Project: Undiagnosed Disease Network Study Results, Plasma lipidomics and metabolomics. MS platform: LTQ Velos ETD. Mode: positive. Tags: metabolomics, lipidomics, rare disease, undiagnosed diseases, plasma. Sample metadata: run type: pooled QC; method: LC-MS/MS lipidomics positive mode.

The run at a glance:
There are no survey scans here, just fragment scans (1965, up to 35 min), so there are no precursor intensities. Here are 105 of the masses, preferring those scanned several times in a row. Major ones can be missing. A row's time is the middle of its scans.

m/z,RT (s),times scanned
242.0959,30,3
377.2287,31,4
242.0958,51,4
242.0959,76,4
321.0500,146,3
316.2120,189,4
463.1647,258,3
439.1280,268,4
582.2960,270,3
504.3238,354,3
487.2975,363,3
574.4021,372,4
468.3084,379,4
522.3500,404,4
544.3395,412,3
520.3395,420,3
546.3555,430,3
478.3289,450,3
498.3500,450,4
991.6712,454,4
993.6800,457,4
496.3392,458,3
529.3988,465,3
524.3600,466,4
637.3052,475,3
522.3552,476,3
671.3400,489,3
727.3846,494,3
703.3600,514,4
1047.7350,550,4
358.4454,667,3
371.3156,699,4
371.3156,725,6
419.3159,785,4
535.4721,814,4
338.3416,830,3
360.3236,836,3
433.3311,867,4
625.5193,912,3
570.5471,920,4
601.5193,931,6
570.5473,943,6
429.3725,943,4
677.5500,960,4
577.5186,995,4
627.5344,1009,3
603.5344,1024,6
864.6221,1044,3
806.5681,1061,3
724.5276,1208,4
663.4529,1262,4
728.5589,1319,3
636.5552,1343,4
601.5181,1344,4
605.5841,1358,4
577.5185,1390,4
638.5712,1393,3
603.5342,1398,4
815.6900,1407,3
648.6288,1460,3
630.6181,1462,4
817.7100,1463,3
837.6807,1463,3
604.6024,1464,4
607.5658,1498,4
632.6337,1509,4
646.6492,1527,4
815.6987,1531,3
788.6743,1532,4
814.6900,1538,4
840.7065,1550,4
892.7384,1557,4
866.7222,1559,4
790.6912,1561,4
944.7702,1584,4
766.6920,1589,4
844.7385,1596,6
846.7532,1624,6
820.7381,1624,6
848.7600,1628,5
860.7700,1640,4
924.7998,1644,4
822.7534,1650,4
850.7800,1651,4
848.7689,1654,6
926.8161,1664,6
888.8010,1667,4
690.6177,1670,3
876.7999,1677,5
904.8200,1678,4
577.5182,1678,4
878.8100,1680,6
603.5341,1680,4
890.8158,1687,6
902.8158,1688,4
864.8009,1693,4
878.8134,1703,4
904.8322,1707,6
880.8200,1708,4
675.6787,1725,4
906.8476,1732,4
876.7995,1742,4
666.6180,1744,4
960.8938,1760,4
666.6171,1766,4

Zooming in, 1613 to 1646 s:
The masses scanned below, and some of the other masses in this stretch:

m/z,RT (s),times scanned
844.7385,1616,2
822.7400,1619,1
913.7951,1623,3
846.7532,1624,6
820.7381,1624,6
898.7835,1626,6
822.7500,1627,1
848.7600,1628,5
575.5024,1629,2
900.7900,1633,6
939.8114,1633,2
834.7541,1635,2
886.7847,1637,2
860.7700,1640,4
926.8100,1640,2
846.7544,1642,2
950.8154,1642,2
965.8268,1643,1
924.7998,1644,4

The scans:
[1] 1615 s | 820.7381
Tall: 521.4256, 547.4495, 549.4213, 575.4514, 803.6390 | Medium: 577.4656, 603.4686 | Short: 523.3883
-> Tentative composition C51H98NO6+. Some main peaks are unassigned, so the spectrum may be mixed.

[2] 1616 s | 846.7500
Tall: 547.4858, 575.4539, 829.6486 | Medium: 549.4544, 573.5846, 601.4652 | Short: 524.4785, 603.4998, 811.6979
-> Tentative composition C53H100NO6+. This scan alone may not settle the call.

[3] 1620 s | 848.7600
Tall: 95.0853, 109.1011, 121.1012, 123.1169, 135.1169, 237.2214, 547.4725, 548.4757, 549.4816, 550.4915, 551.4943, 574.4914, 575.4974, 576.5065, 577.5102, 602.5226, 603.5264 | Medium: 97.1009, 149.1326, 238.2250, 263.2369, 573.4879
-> Ion formula C53H100NO6+; adduct and structure open. The selected precursor is its M+2 isotope peak.

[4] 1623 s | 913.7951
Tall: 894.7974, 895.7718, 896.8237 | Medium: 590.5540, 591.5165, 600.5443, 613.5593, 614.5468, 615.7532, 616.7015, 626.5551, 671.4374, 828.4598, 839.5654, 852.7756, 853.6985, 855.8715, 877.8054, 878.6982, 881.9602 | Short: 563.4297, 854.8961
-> Ion formula C57H105N2O6+; adduct and structure open. This ion alone may not settle the call.

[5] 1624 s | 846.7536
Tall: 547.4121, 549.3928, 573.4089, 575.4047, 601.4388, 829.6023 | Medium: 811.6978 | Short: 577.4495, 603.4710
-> Tentative composition C53H100NO6+. Some main peaks are unassigned, so the spectrum may be mixed.

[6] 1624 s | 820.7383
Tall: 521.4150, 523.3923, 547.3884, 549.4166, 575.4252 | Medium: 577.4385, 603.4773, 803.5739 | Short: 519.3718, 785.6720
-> Ion formula C51H98NO6+; adduct and structure open. This scan alone may not settle the call. Some main peaks are unassigned, so the spectrum may be mixed.

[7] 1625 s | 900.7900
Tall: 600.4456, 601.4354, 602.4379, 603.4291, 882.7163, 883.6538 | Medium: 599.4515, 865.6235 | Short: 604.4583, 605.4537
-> Tentative composition C57H104NO6+. The selected precursor is its M+2 isotope peak.

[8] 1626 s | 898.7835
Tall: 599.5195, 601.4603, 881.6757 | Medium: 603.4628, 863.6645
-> Ion formula C57H104NO6+; adduct and structure open. This scan alone may not settle the call. Some main peaks are unassigned, so the spectrum may be mixed.

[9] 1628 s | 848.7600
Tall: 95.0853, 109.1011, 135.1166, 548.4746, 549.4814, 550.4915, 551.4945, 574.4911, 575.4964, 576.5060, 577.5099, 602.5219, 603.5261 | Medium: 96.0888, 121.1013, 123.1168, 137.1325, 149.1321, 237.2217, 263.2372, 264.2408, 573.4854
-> Ion formula C53H100NO6+; adduct and structure open. The selected precursor is its M+2 isotope peak.

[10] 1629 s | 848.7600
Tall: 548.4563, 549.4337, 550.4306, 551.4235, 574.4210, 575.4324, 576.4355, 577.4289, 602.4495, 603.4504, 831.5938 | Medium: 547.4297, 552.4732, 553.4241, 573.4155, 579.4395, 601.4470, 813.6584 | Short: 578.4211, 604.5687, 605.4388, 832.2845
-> Ion formula C53H100NO6+; adduct and structure open. The selected precursor is its M+2 isotope peak.

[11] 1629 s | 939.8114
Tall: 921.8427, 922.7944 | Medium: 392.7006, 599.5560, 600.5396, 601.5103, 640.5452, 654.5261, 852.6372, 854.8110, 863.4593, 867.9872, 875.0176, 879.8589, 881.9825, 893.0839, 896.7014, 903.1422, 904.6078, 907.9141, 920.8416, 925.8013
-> Tentative composition C59H107N2O6+. This ion alone may not settle the call.

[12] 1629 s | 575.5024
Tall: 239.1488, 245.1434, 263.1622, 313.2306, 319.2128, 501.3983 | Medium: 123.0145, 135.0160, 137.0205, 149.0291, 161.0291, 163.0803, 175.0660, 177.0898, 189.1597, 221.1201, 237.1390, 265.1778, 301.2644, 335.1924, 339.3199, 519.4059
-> Ion formula C37H67O4+; adduct and structure open. This scan alone may not settle the call. Some main peaks are unassigned, so the spectrum may be mixed.

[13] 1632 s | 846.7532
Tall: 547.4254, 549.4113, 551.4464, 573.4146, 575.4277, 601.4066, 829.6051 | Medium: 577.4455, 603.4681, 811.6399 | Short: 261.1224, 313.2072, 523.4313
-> Ion formula C53H100NO6+; adduct and structure open. This scan alone may not settle the call. Some main peaks are unassigned, so the spectrum may be mixed.

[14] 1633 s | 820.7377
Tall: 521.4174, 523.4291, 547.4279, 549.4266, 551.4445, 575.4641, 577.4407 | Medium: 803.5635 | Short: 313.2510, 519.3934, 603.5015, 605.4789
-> Tentative composition C51H98NO6+. This scan alone may not settle the call. Some main peaks are unassigned, so the spectrum may be mixed.

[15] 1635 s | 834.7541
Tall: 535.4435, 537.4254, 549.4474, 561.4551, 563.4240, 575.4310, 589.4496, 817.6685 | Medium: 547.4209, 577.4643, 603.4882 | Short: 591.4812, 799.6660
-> Tentative composition C52H100NO6+. Some main peaks are unassigned, so the spectrum may be mixed.

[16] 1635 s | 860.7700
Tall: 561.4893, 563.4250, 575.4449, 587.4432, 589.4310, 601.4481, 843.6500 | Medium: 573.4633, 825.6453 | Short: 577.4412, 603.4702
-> Ion formula C54H102NO6+; adduct and structure open. This scan alone may not settle the call. Some main peaks are unassigned, so the spectrum may be mixed.

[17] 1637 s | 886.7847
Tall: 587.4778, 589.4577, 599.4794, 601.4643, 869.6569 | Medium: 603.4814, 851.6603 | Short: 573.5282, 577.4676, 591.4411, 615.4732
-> Tentative composition C56H104NO6+. Some main peaks are unassigned, so the spectrum may be mixed.

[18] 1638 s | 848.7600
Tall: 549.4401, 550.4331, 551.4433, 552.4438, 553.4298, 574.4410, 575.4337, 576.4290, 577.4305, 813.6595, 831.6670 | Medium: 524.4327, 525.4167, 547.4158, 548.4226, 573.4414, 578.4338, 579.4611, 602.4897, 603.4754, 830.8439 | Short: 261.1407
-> Ion formula C53H100NO6+; adduct and structure open. The selected precursor is its M+2 isotope peak.

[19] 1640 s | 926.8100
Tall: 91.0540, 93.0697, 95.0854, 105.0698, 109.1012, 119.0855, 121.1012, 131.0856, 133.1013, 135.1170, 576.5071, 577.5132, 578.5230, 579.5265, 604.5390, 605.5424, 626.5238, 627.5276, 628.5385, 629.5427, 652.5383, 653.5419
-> Tentative composition C59H106NO6+. The selected precursor is its M+2 isotope peak.

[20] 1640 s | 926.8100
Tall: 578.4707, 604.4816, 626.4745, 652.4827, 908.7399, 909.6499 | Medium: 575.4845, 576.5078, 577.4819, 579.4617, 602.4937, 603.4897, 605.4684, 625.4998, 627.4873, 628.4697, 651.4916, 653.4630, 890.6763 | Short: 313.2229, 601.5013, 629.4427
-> Tentative composition C59H106NO6+. The selected precursor is its M+2 isotope peak.

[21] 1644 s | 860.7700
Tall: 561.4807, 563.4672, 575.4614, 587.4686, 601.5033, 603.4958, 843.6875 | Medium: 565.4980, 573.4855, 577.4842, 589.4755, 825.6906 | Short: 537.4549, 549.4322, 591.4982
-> Likely formula C54H98O6 ([M+NH4]+, ion C54H102NO6+).

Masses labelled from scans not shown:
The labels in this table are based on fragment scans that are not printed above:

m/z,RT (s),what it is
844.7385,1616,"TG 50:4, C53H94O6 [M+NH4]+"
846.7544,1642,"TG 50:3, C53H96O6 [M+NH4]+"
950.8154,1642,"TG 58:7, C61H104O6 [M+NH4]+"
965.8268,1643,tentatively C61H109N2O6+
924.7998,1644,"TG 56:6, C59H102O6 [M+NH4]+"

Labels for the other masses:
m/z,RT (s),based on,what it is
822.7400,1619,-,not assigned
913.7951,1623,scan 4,probably C57H105N2O6+
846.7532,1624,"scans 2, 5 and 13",tentatively C53H100NO6+
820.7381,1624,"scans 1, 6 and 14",tentatively C51H98NO6+ (the spectrum may be mixed)
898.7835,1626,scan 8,probably C57H104NO6+ (the spectrum may be mixed)
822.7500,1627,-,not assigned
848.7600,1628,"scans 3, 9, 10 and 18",perhaps an isotope peak of C53H100NO6+
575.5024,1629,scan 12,probably C37H67O4+ (the spectrum may be mixed)
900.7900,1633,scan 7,perhaps an isotope peak of C57H104NO6+
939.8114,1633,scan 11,tentatively C59H107N2O6+
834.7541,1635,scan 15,tentatively C52H100NO6+ (the spectrum may be mixed)
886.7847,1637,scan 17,tentatively C56H104NO6+ (the spectrum may be mixed)
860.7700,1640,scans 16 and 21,probably C54H98O6 [M+NH4]+
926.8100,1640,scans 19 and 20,perhaps an isotope peak of C59H106NO6+